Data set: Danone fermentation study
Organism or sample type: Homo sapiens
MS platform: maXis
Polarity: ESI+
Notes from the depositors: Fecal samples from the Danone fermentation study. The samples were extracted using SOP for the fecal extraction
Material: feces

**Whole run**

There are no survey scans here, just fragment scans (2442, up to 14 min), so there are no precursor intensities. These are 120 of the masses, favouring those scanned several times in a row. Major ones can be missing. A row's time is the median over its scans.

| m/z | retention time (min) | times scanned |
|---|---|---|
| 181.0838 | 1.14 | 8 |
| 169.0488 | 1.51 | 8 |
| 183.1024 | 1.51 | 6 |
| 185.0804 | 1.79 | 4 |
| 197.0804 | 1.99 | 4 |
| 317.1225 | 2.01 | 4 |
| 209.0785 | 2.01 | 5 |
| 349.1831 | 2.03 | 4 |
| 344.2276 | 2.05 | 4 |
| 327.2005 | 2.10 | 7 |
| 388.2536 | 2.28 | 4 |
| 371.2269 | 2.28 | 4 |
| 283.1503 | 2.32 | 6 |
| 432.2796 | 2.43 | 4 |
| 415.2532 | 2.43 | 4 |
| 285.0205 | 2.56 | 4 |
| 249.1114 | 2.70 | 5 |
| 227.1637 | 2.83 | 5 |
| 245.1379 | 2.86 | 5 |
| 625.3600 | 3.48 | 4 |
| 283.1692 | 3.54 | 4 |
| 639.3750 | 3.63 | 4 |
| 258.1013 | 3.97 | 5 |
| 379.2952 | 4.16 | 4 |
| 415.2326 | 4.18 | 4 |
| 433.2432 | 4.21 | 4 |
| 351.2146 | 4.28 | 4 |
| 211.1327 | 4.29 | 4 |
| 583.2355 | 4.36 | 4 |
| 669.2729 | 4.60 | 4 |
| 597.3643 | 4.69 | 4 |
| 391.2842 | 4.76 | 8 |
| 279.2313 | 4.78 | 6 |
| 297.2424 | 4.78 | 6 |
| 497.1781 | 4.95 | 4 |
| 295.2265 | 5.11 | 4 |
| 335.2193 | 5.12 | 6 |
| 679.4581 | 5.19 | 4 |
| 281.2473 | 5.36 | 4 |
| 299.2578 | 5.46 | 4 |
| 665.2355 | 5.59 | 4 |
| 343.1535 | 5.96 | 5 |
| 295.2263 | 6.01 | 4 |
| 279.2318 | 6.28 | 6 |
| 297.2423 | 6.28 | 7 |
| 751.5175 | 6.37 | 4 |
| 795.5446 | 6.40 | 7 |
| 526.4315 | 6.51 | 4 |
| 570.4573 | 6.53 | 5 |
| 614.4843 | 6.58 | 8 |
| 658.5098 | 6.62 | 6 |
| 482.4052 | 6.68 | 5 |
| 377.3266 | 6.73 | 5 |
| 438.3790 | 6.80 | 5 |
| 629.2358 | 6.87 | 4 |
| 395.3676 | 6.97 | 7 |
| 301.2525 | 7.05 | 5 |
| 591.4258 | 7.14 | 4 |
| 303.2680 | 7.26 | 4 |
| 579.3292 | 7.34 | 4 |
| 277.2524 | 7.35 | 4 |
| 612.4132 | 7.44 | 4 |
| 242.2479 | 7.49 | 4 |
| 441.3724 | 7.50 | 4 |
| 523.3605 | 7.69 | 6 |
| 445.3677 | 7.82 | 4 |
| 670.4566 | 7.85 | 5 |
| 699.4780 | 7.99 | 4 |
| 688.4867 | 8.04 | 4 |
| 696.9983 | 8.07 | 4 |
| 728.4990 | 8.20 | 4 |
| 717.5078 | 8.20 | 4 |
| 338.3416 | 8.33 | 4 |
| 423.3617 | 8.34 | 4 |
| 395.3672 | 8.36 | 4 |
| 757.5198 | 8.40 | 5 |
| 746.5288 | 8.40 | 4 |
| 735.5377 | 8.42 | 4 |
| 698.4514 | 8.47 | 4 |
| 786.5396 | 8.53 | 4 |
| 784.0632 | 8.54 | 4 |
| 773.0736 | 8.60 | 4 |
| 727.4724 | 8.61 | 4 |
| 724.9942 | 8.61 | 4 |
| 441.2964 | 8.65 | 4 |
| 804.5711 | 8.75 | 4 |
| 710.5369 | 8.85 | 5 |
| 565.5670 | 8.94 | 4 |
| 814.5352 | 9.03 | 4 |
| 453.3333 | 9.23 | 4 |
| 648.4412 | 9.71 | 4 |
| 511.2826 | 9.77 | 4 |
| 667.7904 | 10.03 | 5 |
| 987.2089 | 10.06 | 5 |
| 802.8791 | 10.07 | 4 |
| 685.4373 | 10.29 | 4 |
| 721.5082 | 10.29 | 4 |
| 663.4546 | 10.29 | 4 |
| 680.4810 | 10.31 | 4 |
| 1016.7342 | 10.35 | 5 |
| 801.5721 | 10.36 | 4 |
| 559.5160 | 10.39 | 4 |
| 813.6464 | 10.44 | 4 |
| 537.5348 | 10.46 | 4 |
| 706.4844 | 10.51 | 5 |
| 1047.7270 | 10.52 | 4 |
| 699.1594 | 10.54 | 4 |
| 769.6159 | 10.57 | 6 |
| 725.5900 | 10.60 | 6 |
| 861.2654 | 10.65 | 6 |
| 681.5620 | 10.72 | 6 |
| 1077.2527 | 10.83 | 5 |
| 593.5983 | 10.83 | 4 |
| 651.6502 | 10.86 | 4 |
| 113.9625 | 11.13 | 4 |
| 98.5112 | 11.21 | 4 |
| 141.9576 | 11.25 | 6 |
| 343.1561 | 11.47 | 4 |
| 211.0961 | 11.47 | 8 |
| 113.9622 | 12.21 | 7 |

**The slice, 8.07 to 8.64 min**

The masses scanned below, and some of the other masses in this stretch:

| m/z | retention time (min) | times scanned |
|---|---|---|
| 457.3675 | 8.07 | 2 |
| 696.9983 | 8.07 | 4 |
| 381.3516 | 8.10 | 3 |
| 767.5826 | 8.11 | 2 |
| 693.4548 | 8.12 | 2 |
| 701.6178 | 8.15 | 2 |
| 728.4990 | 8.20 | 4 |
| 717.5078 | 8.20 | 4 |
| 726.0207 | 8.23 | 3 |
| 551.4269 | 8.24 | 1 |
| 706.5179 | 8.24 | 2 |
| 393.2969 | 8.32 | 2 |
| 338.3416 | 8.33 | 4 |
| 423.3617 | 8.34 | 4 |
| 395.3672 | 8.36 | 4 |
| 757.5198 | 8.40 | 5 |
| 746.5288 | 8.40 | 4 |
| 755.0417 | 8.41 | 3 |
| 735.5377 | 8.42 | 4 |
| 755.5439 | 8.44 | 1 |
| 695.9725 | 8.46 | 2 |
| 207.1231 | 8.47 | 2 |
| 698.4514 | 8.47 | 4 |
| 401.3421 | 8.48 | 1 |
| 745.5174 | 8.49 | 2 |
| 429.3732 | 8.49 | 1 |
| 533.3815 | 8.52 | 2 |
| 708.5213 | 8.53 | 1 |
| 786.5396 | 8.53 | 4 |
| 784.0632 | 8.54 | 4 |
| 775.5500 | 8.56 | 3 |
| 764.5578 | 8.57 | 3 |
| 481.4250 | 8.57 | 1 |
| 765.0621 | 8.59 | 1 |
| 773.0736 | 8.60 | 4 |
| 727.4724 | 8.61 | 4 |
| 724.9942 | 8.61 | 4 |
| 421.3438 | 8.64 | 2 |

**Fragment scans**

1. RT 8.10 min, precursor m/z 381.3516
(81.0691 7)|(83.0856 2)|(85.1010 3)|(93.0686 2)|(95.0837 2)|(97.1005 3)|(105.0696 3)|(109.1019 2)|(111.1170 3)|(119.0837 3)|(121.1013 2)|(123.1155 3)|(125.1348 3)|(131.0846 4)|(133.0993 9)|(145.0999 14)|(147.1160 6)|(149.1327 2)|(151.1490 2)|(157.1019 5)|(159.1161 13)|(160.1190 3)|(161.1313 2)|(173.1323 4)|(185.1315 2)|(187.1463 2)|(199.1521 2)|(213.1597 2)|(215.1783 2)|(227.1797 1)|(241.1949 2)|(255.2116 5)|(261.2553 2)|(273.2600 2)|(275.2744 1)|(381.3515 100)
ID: Ion formula C28H45+; adduct and structure open. (p = 0.97). Class: Steroids and steroid derivatives.
Annotated peaks:
- 381.3515 C28H45+ precursor
- 241.1949 C18H25+
- 215.1783 C16H23+
- 187.1463 C14H19+
- 185.1315 C14H17+
- 173.1323 C13H17+
- 161.1313 C12H17+
- 159.1161 C12H15+
- 149.1327 C11H17+
- 147.1160 C11H15+
- 145.0999 C11H13+
- 131.0846 C10H11+
- 123.1155 C9H15+
- 121.1013 C9H13+
- 111.1170 C8H15+
- 105.0696 C8H9+
- 97.1005 C7H13+
- 93.0686 C7H9+
- 85.1010 C6H13+
- 83.0856 C6H11+
- 81.0691 C6H9+

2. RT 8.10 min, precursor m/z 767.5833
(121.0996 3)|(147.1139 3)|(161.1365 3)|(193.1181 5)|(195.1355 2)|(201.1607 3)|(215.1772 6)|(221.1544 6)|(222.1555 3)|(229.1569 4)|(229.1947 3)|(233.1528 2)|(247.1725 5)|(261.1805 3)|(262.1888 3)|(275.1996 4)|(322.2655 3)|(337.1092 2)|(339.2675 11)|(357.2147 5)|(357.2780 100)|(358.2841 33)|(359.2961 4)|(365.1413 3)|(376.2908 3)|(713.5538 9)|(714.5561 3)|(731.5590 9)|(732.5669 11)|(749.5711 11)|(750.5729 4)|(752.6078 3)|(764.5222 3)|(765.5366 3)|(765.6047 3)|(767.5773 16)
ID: Likely formula C48H78O7 ([M+H]+, ion C48H79O7+). (p = 0.92). Class: Steroids and steroid derivatives.
Ranked candidates for C48H78O7 [M+H]+:
- CC(CCC(=O)OC1CCC2(C)C(CCC3C2CC(O)C2(C)C(C(C)CCC(=O)O)CCC32)C1)C1CCC2C3CCC4CC(O)CCC4(C)C3CC(O)C12C, p=0.07
- CC(CCC(=O)OC1CCC2(C)C(C1)CC(O)C1C2CCC2(C)C(C(C)CCC(=O)O)CCC12)C1CCC2C3C(O)CC4CC(O)CCC4(C)C3CCC12C, p=0.07
- CC(CCC(=O)O)C1CCC2C3C(O)CC4CC(OC(=O)CCC(C)C5CCC6C7CCC8CC(O)CCC8(C)C7CC(O)C56C)CCC4(C)C3CCC12C, p=0.03
- not listed, p=0.83
Annotated peaks:
- 767.5773 C48H79O7+ precursor
- 732.5669 C48H76O5+•
- 731.5590 C48H75O5+ (loss of 2 H2O)
- 357.2780 C24H37O2+
- 339.2675 C24H35O+
- 275.1996 C18H27O2+

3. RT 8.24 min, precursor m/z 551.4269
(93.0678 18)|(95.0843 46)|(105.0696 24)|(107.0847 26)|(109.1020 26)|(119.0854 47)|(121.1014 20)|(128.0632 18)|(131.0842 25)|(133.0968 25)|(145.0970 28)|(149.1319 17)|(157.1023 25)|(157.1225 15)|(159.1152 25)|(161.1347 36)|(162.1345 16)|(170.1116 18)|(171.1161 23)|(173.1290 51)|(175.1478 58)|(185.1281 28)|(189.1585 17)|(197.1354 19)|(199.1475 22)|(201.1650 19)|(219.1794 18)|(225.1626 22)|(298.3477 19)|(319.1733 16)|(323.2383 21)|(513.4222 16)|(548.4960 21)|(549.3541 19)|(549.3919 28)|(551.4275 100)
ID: By mass alone: 171.1161 C13H15+, 149.1319 C11H17+, 145.0970 C6H13N2O2+, 133.0968 C5H13N2O2+, 119.0854 C9H11+, 107.0847 C8H11+, 105.0696 C8H9+.

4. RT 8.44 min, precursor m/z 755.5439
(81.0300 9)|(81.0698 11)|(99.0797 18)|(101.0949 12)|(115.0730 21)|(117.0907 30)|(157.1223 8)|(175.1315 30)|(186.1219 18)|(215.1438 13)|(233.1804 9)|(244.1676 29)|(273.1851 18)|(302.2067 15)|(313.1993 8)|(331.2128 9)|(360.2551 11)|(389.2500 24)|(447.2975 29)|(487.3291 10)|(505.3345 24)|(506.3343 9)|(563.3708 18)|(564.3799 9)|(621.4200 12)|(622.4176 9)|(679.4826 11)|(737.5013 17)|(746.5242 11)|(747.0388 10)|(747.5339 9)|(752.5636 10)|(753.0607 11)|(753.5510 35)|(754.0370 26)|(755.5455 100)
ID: By mass alone: 117.0907 C6H13O2+, 99.0797 C6H11O+, 81.0698 C6H9+.

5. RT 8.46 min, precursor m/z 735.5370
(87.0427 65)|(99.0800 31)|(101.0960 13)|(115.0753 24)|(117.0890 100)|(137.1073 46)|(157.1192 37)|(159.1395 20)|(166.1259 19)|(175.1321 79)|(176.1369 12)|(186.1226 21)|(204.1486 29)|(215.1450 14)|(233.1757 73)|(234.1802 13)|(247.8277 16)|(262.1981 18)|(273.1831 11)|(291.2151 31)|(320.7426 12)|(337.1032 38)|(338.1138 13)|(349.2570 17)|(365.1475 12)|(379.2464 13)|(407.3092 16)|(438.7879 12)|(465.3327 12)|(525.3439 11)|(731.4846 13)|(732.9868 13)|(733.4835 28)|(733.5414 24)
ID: By mass alone: 115.0753 C6H11O2+, 101.0960 C6H13O+, 99.0800 C6H11O+.

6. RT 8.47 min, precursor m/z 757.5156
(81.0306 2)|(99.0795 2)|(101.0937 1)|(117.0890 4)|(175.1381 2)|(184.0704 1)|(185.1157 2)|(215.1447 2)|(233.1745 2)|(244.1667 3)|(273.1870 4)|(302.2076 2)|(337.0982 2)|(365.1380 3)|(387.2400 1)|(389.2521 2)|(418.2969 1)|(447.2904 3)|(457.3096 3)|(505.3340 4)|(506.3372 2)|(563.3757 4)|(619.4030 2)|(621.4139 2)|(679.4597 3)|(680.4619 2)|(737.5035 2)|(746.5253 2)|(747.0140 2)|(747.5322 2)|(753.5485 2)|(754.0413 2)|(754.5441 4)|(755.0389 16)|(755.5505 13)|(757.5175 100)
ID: By mass alone: 99.0795 C6H11O+.

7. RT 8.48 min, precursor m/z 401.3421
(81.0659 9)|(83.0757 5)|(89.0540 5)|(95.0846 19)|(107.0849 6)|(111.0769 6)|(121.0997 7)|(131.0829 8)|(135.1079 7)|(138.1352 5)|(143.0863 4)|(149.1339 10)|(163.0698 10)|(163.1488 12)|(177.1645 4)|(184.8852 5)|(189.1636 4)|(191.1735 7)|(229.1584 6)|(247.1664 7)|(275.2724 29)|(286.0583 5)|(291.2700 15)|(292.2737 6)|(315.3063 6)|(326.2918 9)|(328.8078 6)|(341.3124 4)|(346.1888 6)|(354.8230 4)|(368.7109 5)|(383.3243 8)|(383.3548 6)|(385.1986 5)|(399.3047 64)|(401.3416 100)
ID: Best ion formula, uncertain: C27H45O2+. A better scan would help confirm this.

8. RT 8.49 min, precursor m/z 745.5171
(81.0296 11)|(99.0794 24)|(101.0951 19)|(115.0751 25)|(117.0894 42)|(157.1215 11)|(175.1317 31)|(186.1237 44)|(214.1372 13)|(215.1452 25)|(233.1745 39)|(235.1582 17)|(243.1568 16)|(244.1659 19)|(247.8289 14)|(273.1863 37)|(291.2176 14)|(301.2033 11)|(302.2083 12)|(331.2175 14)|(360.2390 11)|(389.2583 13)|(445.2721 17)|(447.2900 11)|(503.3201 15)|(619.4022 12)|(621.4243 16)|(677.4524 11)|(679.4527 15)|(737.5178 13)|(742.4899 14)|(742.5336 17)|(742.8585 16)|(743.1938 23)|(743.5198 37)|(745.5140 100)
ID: Neutral losses: C5H8 to 677.4524. By mass alone: 157.1215 C9H17O2+, 115.0751 C6H11O2+, 101.0951 C6H13O+.

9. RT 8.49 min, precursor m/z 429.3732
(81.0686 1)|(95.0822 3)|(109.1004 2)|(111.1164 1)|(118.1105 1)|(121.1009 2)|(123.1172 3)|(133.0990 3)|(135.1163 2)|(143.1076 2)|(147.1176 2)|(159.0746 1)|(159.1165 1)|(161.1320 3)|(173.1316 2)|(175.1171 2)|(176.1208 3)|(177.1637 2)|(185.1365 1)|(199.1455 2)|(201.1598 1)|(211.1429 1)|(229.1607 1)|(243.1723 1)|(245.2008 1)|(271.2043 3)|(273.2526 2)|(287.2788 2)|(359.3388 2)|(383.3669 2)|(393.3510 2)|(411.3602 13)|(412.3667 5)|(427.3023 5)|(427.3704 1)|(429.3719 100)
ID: Best ion formula, uncertain: C29H49O2+. (p = 0.89).
Annotated peaks:
- 429.3719 C29H49O2+ precursor
- 412.3667 C29H48O+•
- 411.3602 C29H47O+ (loss of H2O)
- 393.3510 C29H45+ (loss of 2 H2O)
- 271.2043 C19H27O+
- 243.1723 C17H23O+
- 177.1637 C13H21+
- 173.1316 C13H17+
- 161.1320 C12H17+
- 159.1165 C12H15+
- 135.1163 C10H15+
- 123.1172 C9H15+
- 121.1009 C9H13+
- 111.1164 C8H15+
- 109.1004 C8H13+
- 81.0686 C6H9+

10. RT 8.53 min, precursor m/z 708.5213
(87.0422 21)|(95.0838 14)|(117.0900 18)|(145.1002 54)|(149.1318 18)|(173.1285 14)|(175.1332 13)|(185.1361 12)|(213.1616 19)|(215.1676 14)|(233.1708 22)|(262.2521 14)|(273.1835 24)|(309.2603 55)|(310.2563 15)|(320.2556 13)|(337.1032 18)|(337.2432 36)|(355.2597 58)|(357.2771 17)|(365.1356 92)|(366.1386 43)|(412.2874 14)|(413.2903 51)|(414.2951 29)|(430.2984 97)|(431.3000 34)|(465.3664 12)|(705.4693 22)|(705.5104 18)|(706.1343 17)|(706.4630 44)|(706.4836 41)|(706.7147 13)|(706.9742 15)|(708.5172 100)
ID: By mass alone: 149.1318 C11H17+, 145.1002 C11H13+, 117.0900 C6H13O2+.

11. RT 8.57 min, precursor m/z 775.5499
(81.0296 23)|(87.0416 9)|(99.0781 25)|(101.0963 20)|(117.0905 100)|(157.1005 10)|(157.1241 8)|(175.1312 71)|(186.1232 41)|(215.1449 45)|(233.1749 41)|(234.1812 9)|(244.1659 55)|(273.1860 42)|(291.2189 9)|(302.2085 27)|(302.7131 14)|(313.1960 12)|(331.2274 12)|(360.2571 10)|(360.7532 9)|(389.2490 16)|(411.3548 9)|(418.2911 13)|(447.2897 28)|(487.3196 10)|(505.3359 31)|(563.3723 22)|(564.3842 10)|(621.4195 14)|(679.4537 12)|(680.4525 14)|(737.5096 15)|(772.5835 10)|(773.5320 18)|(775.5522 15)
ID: By mass alone: 157.1005 C12H13+, 117.0905 C6H13O2+.

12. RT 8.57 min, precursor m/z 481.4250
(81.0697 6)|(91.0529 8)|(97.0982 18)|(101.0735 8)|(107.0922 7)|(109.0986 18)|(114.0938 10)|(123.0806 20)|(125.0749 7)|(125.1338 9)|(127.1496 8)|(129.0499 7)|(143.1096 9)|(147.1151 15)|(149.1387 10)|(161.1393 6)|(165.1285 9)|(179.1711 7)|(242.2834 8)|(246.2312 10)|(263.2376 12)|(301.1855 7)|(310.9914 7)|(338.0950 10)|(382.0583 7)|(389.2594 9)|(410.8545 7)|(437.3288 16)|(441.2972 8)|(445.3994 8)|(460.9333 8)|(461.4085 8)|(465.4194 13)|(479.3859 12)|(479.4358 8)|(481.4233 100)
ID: Best ion formula, uncertain: C30H57O4+. Another ion of the same compound would help confirm this.

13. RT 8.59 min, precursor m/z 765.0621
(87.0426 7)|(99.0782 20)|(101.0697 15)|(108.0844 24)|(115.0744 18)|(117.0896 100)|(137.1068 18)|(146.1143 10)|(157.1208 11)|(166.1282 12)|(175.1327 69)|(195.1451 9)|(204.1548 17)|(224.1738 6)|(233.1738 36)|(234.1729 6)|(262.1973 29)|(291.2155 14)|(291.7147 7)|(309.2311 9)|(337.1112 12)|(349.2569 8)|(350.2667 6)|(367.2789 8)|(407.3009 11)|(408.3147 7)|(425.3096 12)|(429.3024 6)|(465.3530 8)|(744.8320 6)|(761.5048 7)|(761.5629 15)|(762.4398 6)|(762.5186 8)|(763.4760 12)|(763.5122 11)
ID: By mass alone: 137.1068 C8H13N2+, 115.0744 C6H11O2+.

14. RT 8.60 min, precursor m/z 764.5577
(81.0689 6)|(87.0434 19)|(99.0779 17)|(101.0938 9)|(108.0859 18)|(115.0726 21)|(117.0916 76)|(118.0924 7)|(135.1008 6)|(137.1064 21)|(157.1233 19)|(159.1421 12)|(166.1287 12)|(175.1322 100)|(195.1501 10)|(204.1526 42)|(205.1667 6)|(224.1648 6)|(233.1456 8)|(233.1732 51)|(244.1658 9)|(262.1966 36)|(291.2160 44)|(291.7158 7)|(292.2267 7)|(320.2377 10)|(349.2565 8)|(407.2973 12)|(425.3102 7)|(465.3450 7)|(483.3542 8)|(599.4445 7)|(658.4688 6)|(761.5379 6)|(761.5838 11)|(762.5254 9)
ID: Best ion formula, uncertain: C44H79NO7P+. A better scan would help confirm this.

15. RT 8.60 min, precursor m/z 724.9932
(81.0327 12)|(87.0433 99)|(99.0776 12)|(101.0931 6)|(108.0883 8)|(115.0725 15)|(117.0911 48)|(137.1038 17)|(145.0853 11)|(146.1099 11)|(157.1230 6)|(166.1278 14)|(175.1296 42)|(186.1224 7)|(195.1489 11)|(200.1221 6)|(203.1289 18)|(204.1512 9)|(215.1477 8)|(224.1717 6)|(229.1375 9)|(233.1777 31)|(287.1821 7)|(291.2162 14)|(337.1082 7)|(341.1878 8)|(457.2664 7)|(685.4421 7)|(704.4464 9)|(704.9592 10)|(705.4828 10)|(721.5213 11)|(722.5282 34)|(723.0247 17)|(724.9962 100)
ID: By mass alone: 145.0853 C7H13O3+, 87.0433 C4H7O2+, 81.0327 C5H5O+.

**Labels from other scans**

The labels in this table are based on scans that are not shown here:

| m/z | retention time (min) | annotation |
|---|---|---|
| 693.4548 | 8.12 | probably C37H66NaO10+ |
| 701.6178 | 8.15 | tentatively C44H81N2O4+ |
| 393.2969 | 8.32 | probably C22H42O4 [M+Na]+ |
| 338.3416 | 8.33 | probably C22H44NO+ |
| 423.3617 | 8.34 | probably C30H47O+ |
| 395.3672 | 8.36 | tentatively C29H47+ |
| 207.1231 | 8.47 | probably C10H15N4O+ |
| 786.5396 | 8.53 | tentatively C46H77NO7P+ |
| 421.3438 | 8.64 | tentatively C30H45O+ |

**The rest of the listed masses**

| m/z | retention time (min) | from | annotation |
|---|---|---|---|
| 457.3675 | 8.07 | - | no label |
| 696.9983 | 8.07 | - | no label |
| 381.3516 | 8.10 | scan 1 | C28H45+ |
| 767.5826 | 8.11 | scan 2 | probably C48H78O7 [M+H]+ |
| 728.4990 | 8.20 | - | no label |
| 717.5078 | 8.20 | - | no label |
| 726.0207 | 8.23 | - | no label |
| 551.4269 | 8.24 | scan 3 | no label |
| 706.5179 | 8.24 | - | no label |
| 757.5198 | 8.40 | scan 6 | no label |
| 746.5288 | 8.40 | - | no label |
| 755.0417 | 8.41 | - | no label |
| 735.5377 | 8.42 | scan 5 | no label |
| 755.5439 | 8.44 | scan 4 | no label |
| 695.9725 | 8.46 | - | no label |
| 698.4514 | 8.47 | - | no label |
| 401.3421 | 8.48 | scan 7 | tentatively C27H45O2+ |
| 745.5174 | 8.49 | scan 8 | no label |
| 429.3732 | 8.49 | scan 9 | tentatively C29H49O2+ |
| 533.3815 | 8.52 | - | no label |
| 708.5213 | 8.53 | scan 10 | no label |
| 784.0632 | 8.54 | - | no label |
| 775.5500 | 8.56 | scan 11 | no label |
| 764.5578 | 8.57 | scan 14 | tentatively C44H79NO7P+ |
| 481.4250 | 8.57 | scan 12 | tentatively C30H57O4+ |
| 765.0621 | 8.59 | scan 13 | no label |
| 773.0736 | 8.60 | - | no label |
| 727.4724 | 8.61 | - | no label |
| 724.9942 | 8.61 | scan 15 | no label |